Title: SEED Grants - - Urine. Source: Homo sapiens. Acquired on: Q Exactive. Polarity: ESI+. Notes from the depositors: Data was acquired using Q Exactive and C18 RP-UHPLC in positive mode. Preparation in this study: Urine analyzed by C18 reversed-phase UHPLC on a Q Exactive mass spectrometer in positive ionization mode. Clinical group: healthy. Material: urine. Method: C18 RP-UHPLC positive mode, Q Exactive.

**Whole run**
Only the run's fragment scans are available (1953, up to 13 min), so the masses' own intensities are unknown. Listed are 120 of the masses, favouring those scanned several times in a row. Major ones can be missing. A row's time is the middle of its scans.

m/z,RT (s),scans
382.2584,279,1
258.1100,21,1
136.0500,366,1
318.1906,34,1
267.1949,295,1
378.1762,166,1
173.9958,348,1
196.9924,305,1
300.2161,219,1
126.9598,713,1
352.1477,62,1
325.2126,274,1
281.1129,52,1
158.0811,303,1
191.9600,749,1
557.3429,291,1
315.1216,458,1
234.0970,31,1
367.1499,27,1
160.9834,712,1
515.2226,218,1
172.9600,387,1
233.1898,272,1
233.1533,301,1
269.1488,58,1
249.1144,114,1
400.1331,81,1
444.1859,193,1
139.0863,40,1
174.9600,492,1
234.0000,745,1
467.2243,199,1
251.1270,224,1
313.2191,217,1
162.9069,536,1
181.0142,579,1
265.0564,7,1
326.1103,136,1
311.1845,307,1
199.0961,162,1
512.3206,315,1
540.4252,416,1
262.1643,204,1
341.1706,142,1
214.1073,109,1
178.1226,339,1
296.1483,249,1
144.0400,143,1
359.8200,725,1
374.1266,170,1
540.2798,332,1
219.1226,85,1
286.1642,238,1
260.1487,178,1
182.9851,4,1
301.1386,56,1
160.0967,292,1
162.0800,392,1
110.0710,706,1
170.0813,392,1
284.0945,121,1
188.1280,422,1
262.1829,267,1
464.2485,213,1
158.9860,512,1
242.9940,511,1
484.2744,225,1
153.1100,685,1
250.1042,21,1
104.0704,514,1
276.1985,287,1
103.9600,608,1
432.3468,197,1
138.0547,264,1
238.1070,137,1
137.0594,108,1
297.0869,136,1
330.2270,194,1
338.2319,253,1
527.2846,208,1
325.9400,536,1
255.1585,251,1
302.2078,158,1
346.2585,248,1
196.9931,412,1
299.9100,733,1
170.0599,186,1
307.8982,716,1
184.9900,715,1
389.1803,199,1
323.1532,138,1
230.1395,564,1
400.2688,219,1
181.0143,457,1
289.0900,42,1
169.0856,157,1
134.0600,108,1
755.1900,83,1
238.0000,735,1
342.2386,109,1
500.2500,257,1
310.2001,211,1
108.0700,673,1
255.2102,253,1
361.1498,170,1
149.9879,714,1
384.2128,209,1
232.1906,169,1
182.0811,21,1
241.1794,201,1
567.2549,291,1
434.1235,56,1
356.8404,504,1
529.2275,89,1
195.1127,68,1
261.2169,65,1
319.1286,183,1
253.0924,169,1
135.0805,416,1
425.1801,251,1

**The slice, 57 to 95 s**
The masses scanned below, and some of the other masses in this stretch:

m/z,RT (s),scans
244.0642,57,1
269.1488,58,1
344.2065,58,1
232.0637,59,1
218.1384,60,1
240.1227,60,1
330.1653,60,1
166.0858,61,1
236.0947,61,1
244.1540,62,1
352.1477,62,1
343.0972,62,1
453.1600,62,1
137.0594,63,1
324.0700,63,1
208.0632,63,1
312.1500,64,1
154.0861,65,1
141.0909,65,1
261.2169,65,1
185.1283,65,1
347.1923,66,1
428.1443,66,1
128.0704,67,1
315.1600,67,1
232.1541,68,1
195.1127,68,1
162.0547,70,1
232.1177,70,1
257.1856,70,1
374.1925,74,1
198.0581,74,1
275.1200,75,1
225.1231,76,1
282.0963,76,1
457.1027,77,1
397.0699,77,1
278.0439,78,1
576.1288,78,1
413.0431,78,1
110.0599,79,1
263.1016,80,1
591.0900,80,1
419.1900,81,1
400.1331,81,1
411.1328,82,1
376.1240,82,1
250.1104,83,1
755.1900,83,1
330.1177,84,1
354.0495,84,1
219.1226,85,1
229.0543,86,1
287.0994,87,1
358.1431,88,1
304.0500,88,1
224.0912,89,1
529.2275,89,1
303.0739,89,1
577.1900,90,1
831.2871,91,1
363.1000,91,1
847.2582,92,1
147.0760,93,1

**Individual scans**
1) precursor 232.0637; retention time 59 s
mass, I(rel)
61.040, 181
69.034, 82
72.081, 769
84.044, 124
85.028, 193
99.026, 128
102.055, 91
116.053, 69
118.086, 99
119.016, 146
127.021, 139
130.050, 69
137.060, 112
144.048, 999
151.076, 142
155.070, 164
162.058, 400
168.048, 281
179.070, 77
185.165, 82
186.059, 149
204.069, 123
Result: Ion formula C9H14NO4S+; adduct and structure open.
Possible structures for C9H15NO5S [M+H-H2O]+ (probability): 7% CC(=O)NC(CSCC(C)C(=O)O)C(=O)O | 3% CC(=O)NC(CSCCCC(=O)O)C(=O)O (in silico) | 90% none of these
Assigned peaks: 69.034 C4H5O+ loss of C5H9NO3S | 72.081 C4H10N+ loss of C5H4O4S | 84.044 C4H6NO+ loss of C5H8O3S | 85.028 C4H5O2+ loss of C5H9NO2S | 99.026 C5H7S+ loss of C4H7NO4 | 102.055 C4H8NO2+ loss of C5H6O2S | 116.053 C5H10NS+ loss of C4H4O4 | 118.086 C5H12NO2+ loss of C4H2O2S | 119.016 C4H7O2S+ loss of C5H7NO2 | 127.021 C6H7OS+ loss of C3H7NO3 | 130.050 C5H8NO3+ loss of C4H6OS | 137.060 C8H9O2+ loss of CH5NO2S | 144.048 C6H10NOS+ loss of C3H4O3 | 151.076 C9H11O2+ loss of H3NO2S | 155.070 C8H11O3+ loss of CH3NOS | 162.058 C6H12NO2S+ loss of C3H2O2 | 168.048 C8H10NOS+ loss of CH2O2 + H2O | 186.059 C8H12NO2S+ loss of CH2O2 | 204.069 C8H14NO3S+ loss of CO

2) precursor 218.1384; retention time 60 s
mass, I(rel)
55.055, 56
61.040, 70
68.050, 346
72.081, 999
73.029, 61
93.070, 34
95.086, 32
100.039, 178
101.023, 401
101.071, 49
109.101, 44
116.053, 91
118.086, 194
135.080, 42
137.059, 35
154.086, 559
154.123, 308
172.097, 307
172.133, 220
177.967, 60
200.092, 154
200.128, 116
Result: Ion formula C10H20NO4+; adduct and structure open. Class: Carboxylic acids and derivatives.
Assigned peaks: 55.055 C4H7+ loss of C6H13NO4 | 68.050 C4H6N+ loss of C6H14O4 | 72.081 C4H10N+ loss of C6H10O4 | 73.029 C3H5O2+ loss of C7H15NO2 | 100.039 C4H6NO2+ loss of C6H14O2 | 101.023 C4H5O3+ loss of C6H15NO | 109.101 C8H13+ loss of C2H7NO4 | 118.086 C5H12NO2+ loss of C5H8O2 | 135.080 C9H11O+ | 154.086 C8H12NO2+ | 154.123 C9H16NO+ loss of CH2O2 + H2O | 172.097 C8H14NO3+ loss of C2H6O | 172.133 C9H18NO2+ loss of CH2O2 | 200.128 C10H18NO3+ loss of H2O

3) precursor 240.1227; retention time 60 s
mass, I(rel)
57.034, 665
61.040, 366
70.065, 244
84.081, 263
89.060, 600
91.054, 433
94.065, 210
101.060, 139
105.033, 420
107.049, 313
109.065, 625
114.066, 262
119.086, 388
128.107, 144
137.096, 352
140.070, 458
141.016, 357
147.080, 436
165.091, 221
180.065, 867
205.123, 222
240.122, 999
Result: Ion formula C12H18NO4+; adduct and structure open.
Assigned peaks: 57.034 C3H5O+ loss of C9H13NO3 | 70.065 C4H8N+ loss of C8H10O4 | 84.081 C5H10N+ loss of C7H8O4 | 89.060 C4H9O2+ loss of C8H9NO2 | 91.054 C7H7+ loss of C5H11NO4 | 94.065 C6H8N+ loss of C6H10O4 | 101.060 C5H9O2+ loss of C7H9NO2 | 105.033 C7H5O+ loss of C5H13NO3 | 107.049 C7H7O+ loss of C5H11NO3 | 109.065 C7H9O+ loss of C5H9NO3 | 119.086 C9H11+ loss of C3H7NO4 | 128.107 C7H14NO+ loss of C5H4O3 | 137.096 C9H13O+ loss of C3H5NO3 | 140.070 C7H10NO2+ loss of C5H8O2 | 147.080 C10H11O+ loss of C2H7NO3 | 165.091 C10H13O2+ loss of C2H5NO2 | 180.065 C9H10NO3+ loss of C3H8O | 240.122 C12H18NO4+ (precursor)

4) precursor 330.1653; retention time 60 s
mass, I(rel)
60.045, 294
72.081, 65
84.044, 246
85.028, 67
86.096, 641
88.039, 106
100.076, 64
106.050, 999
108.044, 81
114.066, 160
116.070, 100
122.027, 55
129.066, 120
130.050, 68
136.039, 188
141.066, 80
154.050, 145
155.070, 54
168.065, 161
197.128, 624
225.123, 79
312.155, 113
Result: Ion formula C14H24N3O6+; adduct and structure open.
Assigned peaks: 60.045 C2H6NO+ | 72.081 C4H10N+ | 84.044 C4H6NO+ | 85.028 C4H5O2+ | 86.096 C5H12N+ | 88.039 C3H6NO2+ | 100.076 C5H10NO+ | 106.050 C3H8NO3+ | 108.044 C6H6NO+ | 114.066 C4H8N3O+ | 116.070 C5H10NO2+ | 129.066 C5H9N2O2+ | 130.050 C5H8NO3+ | 136.039 C7H6NO2+ loss of C7H18N2O4 | 141.066 C6H9N2O2+ loss of C8H15NO4 | 154.050 C7H8NO3+ loss of C7H16N2O3 | 155.070 C8H11O3+ loss of C6H13N3O3 | 168.065 C8H10NO3+ loss of C6H14N2O3 | 197.128 C10H17N2O2+ loss of C4H7NO4 | 225.123 C11H17N2O3+ loss of C3H7NO3 | 312.155 C14H22N3O5+ loss of H2O

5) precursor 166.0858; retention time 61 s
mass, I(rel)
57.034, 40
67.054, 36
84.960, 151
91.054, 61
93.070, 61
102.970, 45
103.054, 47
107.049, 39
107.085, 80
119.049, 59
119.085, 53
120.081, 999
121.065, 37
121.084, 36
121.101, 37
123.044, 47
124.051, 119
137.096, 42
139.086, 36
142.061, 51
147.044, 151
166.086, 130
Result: Ion C9H12NO2+, likely [M+H]+ of C9H11NO2; structure open.
Possible structures for C9H11NO2 [M+H]+ (probability): 19% Phenylalanine, NC(Cc1ccccc1)C(=O)O | 81% none of these
Assigned peaks: 57.034 C3H5O+ loss of C6H7NO | 91.054 C7H7+ loss of C2H5NO2 | 93.070 C7H9+ loss of C2H3NO2 | 103.054 C8H7+ loss of CH5NO2 | 107.085 C8H11+ loss of CHNO2 | 119.049 C8H7O+ loss of CH5NO | 120.081 C8H10N+ loss of CH2O2 | 123.044 C7H7O2+ loss of C2H5N | 166.086 C9H12NO2+ (precursor)

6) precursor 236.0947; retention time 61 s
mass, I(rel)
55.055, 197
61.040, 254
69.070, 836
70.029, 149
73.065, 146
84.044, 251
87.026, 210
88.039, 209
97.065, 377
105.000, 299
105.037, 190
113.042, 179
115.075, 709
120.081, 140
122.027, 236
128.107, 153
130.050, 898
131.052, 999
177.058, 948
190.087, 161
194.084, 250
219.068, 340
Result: Ion C9H18NO4S+, likely [M+H]+ of C9H17NO4S; structure open.
Possible structures for C9H17NO4S [M+H]+ (probability): 38% 6-(2-amino-2-carboxyethyl)sulfanylhexanoic acid, NC(CSCCCCCC(=O)O)C(=O)O | 62% none of these
Assigned peaks: 55.055 C4H7+ loss of C5H11NO4S | 69.070 C5H9+ loss of C4H9NO4S | 70.029 C3H4NO+ loss of C6H14O3S | 73.065 C4H9O+ loss of C5H9NO3S | 84.044 C4H6NO+ loss of C5H12O3S | 87.026 C4H7S+ loss of C5H11NO4 | 88.039 C3H6NO2+ loss of C6H12O2S | 97.065 C6H9O+ loss of C3H9NO3S | 105.000 C3H5O2S+ loss of C6H13NO2 | 105.037 C4H9OS+ loss of C5H9NO3 | 113.042 C6H9S+ loss of C3H9NO4 | 115.075 C6H11O2+ loss of C3H7NO2S | 120.081 C8H10N+ | 122.027 C3H8NO2S+ loss of C6H10O2 | 128.107 C7H14NO+ loss of C2H4O3S | 130.050 C5H8NO3+ loss of C4H10OS | 131.052 C6H11OS+ loss of C3H7NO3 | 177.058 C7H13O3S+ loss of C2H5NO | 194.084 C7H16NO3S+ loss of C2H2O | 219.068 C9H15O4S+ loss of NH3

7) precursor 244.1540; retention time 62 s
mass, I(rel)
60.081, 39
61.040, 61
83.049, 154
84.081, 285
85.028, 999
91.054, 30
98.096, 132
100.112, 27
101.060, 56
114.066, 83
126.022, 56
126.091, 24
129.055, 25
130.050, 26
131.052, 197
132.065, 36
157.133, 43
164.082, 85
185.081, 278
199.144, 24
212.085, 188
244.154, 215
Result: acylcarnitine; CAR 5:1; C12H21NO4; [M+H]+.
Assigned peaks: 83.049 C5H7O+ loss of C7H15NO3 | 84.081 C5H10N+ loss of C7H12O4 | 85.028 C4H5O2+ loss of C8H17NO2 | 98.096 C6H12N+ loss of C6H10O4 | 101.060 C5H9O2+ loss of C7H13NO2 | 185.081 C9H13O4+ loss of C3H9N | 244.154 C12H22NO4+ (precursor)

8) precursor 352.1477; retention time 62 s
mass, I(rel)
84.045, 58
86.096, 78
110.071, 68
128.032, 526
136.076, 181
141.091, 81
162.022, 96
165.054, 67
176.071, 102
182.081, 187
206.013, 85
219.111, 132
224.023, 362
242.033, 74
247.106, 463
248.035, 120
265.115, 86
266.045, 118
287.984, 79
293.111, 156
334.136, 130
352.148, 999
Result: Ion C14H23N3NaO6+, likely [M+Na]+ of C14H23N3O6; structure open.
Assigned peaks: 84.045 C4H6NO+ | 86.096 C5H12N+ | 110.071 C5H8N3+ | 128.032 C3H7NNaO3+ | 136.076 C8H10NO+ | 141.091 C8H13O2+ | 165.054 C9H9O3+ loss of C5H14N3NaO3 | 176.071 C10H10NO2+ | 182.081 C9H12NO3+ loss of C5H11N2NaO3 | 219.111 C10H16N2NaO2+ loss of C4H7NO4 | 247.106 C11H16N2NaO3+ loss of C3H7NO3 | 265.115 C11H18N2NaO4+ loss of C3H5NO2 | 293.111 C12H18N2NaO5+ loss of C2H5NO | 334.136 C14H21N3NaO5+ loss of H2O | 352.148 C14H23N3NaO6+ (precursor)

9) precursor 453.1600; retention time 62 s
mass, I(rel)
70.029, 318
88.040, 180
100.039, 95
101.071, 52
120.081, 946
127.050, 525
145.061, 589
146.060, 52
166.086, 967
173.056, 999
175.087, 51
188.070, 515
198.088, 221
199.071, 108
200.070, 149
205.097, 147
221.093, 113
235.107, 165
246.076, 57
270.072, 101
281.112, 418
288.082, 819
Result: Ion C19H25N4O9+, likely [M+H]+ of C19H24N4O9; structure open.
Possible structures for C19H24N4O9 [M+H]+ (probability): 7% NCC(=O)NC(CC(=O)O)C(=O)NC(CC(=O)O)C(=O)NC(Cc1ccccc1)C(=O)O (in silico) | 4% NC(CC(=O)O)C(=O)NCC(=O)NC(CC(=O)O)C(=O)NC(Cc1ccccc1)C(=O)O (in silico) | 89% none of these
Assigned peaks: 70.029 C3H4NO+ | 88.040 C3H6NO2+ | 100.039 C4H6NO2+ | 101.071 C4H9N2O+ | 120.081 C8H10N+ | 127.050 C5H7N2O2+ | 145.061 C5H9N2O3+ | 146.060 C9H8NO+ | 166.086 C9H12NO2+ | 173.056 C6H9N2O4+ | 175.087 C10H11N2O+ | 188.070 C11H10NO2+ | 198.088 C8H12N3O3+ | 199.071 C8H11N2O4+ | 200.070 C12H10NO2+ | 205.097 C11H13N2O2+ | 221.093 C11H13N2O3+ | 235.107 C12H15N2O3+ | 246.076 C13H12NO4+ | 270.072 C10H12N3O6+ loss of C9H13NO3 | 281.112 C13H17N2O5+ loss of C6H8N2O4 | 288.082 C10H14N3O7+ loss of C9H11NO2

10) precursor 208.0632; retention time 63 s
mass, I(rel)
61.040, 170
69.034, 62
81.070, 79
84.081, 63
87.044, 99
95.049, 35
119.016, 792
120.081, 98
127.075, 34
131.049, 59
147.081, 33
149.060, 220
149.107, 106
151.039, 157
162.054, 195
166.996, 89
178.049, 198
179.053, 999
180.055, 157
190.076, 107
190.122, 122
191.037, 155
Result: Ion formula probably C7H14NO4S+.

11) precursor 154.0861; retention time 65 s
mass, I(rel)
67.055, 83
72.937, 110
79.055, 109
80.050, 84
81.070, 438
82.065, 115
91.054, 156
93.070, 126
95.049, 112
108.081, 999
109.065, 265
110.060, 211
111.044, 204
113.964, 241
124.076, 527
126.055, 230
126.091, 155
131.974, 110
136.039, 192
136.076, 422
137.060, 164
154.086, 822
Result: Ion formula C8H12NO2+; adduct and structure open.
Assigned peaks: 67.055 C5H7+ loss of C3H5NO2 | 79.055 C6H7+ loss of C2H5NO2 | 80.050 C5H6N+ loss of C3H6O2 | 81.070 C6H9+ loss of C2H3NO2 | 82.065 C5H8N+ loss of C3H4O2 | 91.054 C7H7+ loss of CH5NO2 | 93.070 C7H9+ loss of CH3NO2 | 95.049 C6H7O+ loss of C2H5NO | 108.081 C7H10N+ loss of CH2O2 | 109.065 C7H9O+ loss of CH3NO | 110.060 C6H8NO+ loss of C2H4O | 111.044 C6H7O2+ loss of C2H5N | 124.076 C7H10NO+ loss of CH2O | 126.055 C6H8NO2+ loss of C2H4 | 126.091 C7H12NO+ loss of CO | 136.076 C8H10NO+ loss of H2O | 137.060 C8H9O2+ loss of NH3 | 154.086 C8H12NO2+ (precursor)

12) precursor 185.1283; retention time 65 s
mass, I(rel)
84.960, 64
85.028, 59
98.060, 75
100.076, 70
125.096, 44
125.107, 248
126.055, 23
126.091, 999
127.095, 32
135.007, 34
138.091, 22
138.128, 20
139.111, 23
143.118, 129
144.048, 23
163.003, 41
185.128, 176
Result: Ion formula C9H17N2O2+; adduct and structure open.
Assigned peaks: 85.028 C4H5O2+ loss of C5H12N2 | 98.060 C5H8NO+ loss of C4H9NO | 100.076 C5H10NO+ loss of C4H7NO | 125.096 C8H13O+ loss of CH4N2O | 125.107 C7H13N2+ loss of C2H4O2 | 126.091 C7H12NO+ loss of C2H5NO | 143.118 C7H15N2O+ loss of C2H2O | 185.128 C9H17N2O2+ (precursor)

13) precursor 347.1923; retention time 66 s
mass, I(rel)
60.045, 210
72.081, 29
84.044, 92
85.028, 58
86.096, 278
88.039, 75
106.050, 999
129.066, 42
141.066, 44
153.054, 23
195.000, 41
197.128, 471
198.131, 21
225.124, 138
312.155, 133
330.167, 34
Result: Appears at about the same time as scan 8, and the two masses fit one molecule, C14H23N3O6, as [M+Na]+ there and [M+NH4]+ here. So this ion is probably C14H27N4O6+.
Possible structures (probability): 5% Gln-Ile-Ser, CCC(C)C(NC(=O)C(N)CCC(N)=O)C(=O)NC(CO)C(=O)O as [M+H]+ | 5% Gln-Leu-Ser, CC(C)CC(NC(=O)C(N)CCC(N)=O)C(=O)NC(CO)C(=O)O as [M+H]+ | 4% CC(C)CC(NC(=O)C1CCC(=O)N1)C(=O)NC(CO)C(=O)O as [M+NH4]+ (in silico) | 86% none of these
Assigned peaks: 60.045 C2H6NO+ | 84.044 C4H6NO+ | 85.028 C4H5O2+ | 86.096 C5H12N+ | 88.039 C3H6NO2+ | 106.050 C3H8NO3+ | 129.066 C5H9N2O2+ | 141.066 C6H9N2O2+ | 197.128 C10H17N2O2+ loss of C4H10N2O4 | 225.124 C11H17N2O3+ loss of C3H10N2O3 | 312.155 C14H22N3O5+ loss of H2O + NH3

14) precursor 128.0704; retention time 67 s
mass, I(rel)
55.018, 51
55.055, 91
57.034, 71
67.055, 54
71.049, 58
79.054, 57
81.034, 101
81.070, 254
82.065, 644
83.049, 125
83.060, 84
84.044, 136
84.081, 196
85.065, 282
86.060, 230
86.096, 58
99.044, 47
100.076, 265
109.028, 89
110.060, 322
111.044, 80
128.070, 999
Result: Ion formula C6H10NO2+; adduct and structure open.
Assigned peaks: 55.018 C3H3O+ loss of C3H7NO | 55.055 C4H7+ loss of C2H3NO2 | 57.034 C3H5O+ loss of C3H5NO | 67.055 C5H7+ loss of CH3NO2 | 71.049 C4H7O+ loss of C2H3NO | 81.034 C5H5O+ loss of CH5NO | 82.065 C5H8N+ loss of CH2O2 | 83.049 C5H7O+ loss of CH3NO | 84.044 C4H6NO+ loss of C2H4O | 84.081 C5H10N+ loss of CO2 | 85.065 C5H9O+ loss of HNCO | 86.060 C4H8NO+ loss of C2H2O | 99.044 C5H7O2+ loss of CH3N | 100.076 C5H10NO+ loss of CO | 110.060 C6H8NO+ loss of H2O | 111.044 C6H7O2+ loss of NH3 | 128.070 C6H10NO2+ (precursor)

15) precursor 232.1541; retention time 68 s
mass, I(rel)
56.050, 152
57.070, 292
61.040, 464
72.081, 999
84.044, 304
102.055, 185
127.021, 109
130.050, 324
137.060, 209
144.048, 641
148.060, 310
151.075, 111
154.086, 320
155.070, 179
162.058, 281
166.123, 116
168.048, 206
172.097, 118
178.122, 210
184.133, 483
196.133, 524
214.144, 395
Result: Ion formula C11H22NO4+; adduct and structure open.
Assigned peaks: 56.050 C3H6N+ loss of C8H16O4 | 57.070 C4H9+ loss of C7H13NO4 | 72.081 C4H10N+ loss of C7H12O4 | 84.044 C4H6NO+ loss of C7H16O3 | 102.055 C4H8NO2+ loss of C7H14O2 | 130.050 C5H8NO3+ loss of C6H14O | 137.060 C8H9O2+ | 148.060 C5H10NO4+ loss of C6H12 | 151.075 C9H11O2+ | 154.086 C8H12NO2+ | 155.070 C8H11O3+ | 166.123 C10H16NO+ | 172.097 C8H14NO3+ loss of C3H8O | 178.122 C11H16NO+ loss of 3 H2O | 184.133 C10H18NO2+ loss of CH4O2 | 196.133 C11H18NO2+ loss of 2 H2O | 214.144 C11H20NO3+ loss of H2O

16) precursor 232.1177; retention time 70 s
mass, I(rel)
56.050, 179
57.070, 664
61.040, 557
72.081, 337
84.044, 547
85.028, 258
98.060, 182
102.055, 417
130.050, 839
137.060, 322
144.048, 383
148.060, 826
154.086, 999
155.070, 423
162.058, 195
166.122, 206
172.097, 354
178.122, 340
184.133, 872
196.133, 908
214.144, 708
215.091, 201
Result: Ion formula C10H18NO5+; adduct and structure open.
Assigned peaks: 56.050 C3H6N+ loss of C7H12O5 | 57.070 C4H9+ loss of C6H9NO5 | 72.081 C4H10N+ loss of C6H8O5 | 84.044 C4H6NO+ loss of C6H12O4 | 85.028 C4H5O2+ loss of C6H13NO3 | 98.060 C5H8NO+ loss of C5H10O4 | 102.055 C4H8NO2+ loss of C6H10O3 | 130.050 C5H8NO3+ loss of C5H10O2 | 137.060 C8H9O2+ | 148.060 C5H10NO4+ loss of C5H8O | 154.086 C8H12NO2+ loss of C2H6O3 | 155.070 C8H11O3+ loss of C2H7NO2 | 172.097 C8H14NO3+ loss of C2H4O2 | 215.091 C10H15O5+ loss of NH3

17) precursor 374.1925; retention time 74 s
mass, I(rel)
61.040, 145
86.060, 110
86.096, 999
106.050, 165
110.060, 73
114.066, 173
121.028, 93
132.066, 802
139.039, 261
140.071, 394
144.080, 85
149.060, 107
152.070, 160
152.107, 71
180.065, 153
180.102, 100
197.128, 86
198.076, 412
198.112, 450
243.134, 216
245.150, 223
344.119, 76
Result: Losses from the precursor: C5H7NO3 to 245.150. Low-mass fragments fit 152.107 C9H14NO+, 152.070 C8H10NO2+, 144.080 C10H10N+, 140.071 C7H10NO2+, 139.039 C7H7O3+, 132.066 C5H10NO3+, 114.066 C4H8N3O+, 110.060 C6H8NO+, 106.050 C3H8NO3+, 86.096 C5H12N+, 86.060 C4H8NO+. Formula candidates: C16H28N3O7+ 0.09. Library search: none.

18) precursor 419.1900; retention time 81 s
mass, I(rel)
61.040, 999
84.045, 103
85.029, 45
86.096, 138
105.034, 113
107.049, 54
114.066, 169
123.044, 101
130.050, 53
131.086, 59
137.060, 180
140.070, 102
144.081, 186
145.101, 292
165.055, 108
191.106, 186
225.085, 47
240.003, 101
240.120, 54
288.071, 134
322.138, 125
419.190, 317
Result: Low-mass fragments fit 145.101 C11H13+, 144.081 C10H10N+, 131.086 C10H11+, 130.050 C5H8NO3+, 123.044 C7H7O2+, 107.049 C7H7O+, 86.096 C5H12N+, 84.045 C4H6NO+. No confident formula. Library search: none.

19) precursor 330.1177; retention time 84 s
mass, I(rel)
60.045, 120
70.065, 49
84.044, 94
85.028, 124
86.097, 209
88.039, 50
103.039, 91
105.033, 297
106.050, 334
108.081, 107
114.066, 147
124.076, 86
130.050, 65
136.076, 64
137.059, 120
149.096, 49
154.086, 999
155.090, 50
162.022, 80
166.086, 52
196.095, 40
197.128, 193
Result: Losses from the precursor: C6H8O6 to 154.086. Low-mass fragments fit 154.086 C8H12NO2+, 136.076 C8H10NO+, 130.050 C5H8NO3+, 124.076 C7H10NO+, 114.066 C4H8N3O+, 108.081 C7H10N+, 106.050 C3H8NO3+, 103.039 C4H7O3+, 88.039 C3H6NO2+, 86.097 C5H12N+, 85.028 C4H5O2+, 84.044 C4H6NO+, 60.045 C2H6NO+. No confident formula. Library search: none.

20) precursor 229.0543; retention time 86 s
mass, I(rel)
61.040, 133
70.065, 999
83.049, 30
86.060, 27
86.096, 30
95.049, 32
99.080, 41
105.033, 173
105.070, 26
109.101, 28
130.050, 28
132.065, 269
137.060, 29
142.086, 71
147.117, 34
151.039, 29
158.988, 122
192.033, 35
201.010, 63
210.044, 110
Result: No confident formula. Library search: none.

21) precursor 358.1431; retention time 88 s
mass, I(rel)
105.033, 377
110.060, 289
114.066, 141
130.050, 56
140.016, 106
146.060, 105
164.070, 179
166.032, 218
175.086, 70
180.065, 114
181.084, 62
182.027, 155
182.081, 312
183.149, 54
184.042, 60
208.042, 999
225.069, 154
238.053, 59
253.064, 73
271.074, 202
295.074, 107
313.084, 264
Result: Ion formula probably C15H24N3O5S+.
Possible structures for C15H20N2O5S [M+NH4]+ (probability): 11% CCOC(=O)C(CSc1cc(NC(C)=O)ccc1O)NC(C)=O (in silico) | 89% none of these
Assigned peaks: 105.033 C7H5O+ | 110.060 C6H8NO+ | 114.066 C4H8N3O+ | 130.050 C5H8NO3+ | 140.016 C6H6NOS+ | 146.060 C9H8NO+ | 164.070 C9H10NO2+ loss of C6H14N2O3S | 166.032 C8H8NOS+ loss of C7H16N2O4 | 175.086 C10H11N2O+ loss of C5H13NO4S | 180.065 C9H10NO3+ loss of C6H14N2O2S | 182.027 C8H8NO2S+ loss of C7H16N2O3 | 182.081 C9H12NO3+ loss of C6H12N2O2S | 183.149 C10H19N2O+ loss of C5H5NO4S | 184.042 C8H10NO2S+ loss of C7H14N2O3 | 208.042 C10H10NO2S+ loss of C5H14N2O3 | 225.069 C10H13N2O2S+ loss of C5H11NO3 | 238.053 C11H12NO3S+ loss of C4H12N2O2 | 253.064 C11H13N2O3S+ loss of C4H11NO2 | 271.074 C11H15N2O4S+ loss of C4H9NO | 295.074 C13H15N2O4S+ | 313.084 C13H17N2O5S+ loss of C2H7N

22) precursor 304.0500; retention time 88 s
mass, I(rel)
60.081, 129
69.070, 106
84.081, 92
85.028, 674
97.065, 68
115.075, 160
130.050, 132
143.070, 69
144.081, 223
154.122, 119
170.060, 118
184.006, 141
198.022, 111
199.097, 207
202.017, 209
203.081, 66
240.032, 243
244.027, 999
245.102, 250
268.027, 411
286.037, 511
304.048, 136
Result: Ion C11H14NO7S+, likely [M+H]+ of C11H13NO7S; structure open.
Assigned peaks: 60.081 C3H10N+ | 69.070 C5H9+ | 84.081 C5H10N+ | 85.028 C4H5O2+ | 97.065 C6H9O+ | 115.075 C6H11O2+ loss of C5H3NO5S | 130.050 C5H8NO3+ loss of C6H6O4S | 143.070 C7H11O3+ loss of C4H3NO4S | 144.081 C10H10N+ loss of CH4O7S | 184.006 C7H6NO3S+ loss of C4H8O4 | 198.022 C8H8NO3S+ loss of C3H6O4 | 202.017 C7H8NO4S+ loss of C4H6O3 | 240.032 C10H10NO4S+ loss of CH2O2 + H2O | 244.027 C9H10NO5S+ loss of C2H4O2 | 268.027 C11H10NO5S+ loss of 2 H2O | 286.037 C11H12NO6S+ loss of H2O | 304.048 C11H14NO7S+ (precursor)

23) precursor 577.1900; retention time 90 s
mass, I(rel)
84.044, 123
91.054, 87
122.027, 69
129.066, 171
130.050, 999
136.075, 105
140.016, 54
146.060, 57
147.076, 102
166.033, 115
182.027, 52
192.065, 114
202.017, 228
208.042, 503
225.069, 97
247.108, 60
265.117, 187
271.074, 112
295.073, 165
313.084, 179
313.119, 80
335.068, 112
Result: Low-mass fragments fit 147.076 C5H11N2O3+, 130.050 C5H8NO3+, 129.066 C5H9N2O2+, 91.054 C7H7+, 84.044 C4H6NO+. No confident formula. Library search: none.

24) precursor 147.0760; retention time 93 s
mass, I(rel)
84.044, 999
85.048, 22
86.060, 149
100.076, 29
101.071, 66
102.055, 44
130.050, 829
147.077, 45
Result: Best structure, with high confidence: Glutamine, NC(=O)CCC(N)C(=O)O (C5H10N2O3, [M+H]+).
Possible structures for C5H10N2O3 [M+H]+ (probability): 91% Glutamine, NC(=O)CCC(N)C(=O)O | 9% none of these
Assigned peaks: 84.044 C4H6NO+ loss of CH5NO2 | 86.060 C4H8NO+ loss of CH3NO2 | 101.071 C4H9N2O+ loss of CH2O2 | 102.055 C4H8NO2+ loss of CH3NO | 130.050 C5H8NO3+ loss of NH3 | 147.077 C5H11N2O3+ (precursor)

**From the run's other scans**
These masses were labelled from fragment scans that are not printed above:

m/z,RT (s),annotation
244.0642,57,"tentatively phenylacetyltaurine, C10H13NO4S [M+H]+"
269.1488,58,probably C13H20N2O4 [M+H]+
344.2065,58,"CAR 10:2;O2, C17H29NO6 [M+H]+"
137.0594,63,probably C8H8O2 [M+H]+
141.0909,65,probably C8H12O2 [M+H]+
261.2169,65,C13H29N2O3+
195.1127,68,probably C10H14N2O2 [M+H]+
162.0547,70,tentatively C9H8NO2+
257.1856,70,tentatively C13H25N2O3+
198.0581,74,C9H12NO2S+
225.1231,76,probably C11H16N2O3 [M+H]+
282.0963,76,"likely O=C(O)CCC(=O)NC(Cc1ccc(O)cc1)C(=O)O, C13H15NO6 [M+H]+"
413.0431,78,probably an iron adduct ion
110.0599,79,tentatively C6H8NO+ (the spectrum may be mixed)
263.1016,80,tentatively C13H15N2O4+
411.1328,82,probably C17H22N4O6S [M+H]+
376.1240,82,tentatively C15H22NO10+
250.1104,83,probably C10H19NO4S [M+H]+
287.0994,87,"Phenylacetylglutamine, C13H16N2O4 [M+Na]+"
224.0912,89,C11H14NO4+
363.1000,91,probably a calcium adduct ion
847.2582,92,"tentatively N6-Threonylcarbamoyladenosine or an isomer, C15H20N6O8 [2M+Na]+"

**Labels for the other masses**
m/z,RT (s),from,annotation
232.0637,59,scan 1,C9H14NO4S+
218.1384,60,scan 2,C10H20NO4+
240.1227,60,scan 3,C12H18NO4+
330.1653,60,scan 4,C14H24N3O6+
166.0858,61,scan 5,probably C9H11NO2 [M+H]+
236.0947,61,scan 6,probably C9H17NO4S [M+H]+
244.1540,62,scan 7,"CAR 5:1, C12H21NO4 [M+H]+"
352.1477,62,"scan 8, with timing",probably [M+Na]+ of the molecule that gives 347.1923 (C14H23N3O6)
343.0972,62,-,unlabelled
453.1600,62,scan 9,probably C19H24N4O9 [M+H]+
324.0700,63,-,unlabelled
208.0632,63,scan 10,tentatively C7H14NO4S+
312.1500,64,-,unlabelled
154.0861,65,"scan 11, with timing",probably [M+NH4]+ of the molecule that gives 137.0594 (C8H8O2)
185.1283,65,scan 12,C9H17N2O2+
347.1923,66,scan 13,probably C14H23N3O6 [M+NH4]+
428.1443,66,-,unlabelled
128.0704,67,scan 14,C6H10NO2+
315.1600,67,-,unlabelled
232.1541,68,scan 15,C11H22NO4+
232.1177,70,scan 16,C10H18NO5+
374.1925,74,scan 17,unlabelled
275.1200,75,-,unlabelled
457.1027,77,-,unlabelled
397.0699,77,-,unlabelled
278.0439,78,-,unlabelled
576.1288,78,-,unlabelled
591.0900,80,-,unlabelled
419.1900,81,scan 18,unlabelled
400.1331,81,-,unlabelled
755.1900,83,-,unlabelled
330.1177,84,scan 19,unlabelled
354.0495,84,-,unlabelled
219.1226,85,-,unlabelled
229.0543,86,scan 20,unlabelled
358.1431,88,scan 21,tentatively C15H24N3O5S+
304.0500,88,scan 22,probably C11H13NO7S [M+H]+
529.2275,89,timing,probably [2M+H]+ of the molecule that gives 287.0994 (Phenylacetylglutamine)
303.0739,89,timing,probably [M+K]+ of the molecule that gives 287.0994 (Phenylacetylglutamine)
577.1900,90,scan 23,unlabelled
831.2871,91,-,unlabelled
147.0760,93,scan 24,"Glutamine, C5H10N2O3 [M+H]+"

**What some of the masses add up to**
- At 63 s, 2 masses probably come from one molecule, C8H8O2: 137.0594 [M+H]+ and 154.0861 [M+NH4]+.
- At 66 s, 2 masses probably come from one molecule, C14H23N3O6: 347.1923 [M+NH4]+ and 352.1477 [M+Na]+.
- At 87 s, 3 masses probably come from one molecule, Phenylacetylglutamine (C13H16N2O4): 287.0994 [M+Na]+, 303.0739 [M+K]+ and 529.2275 [2M+H]+.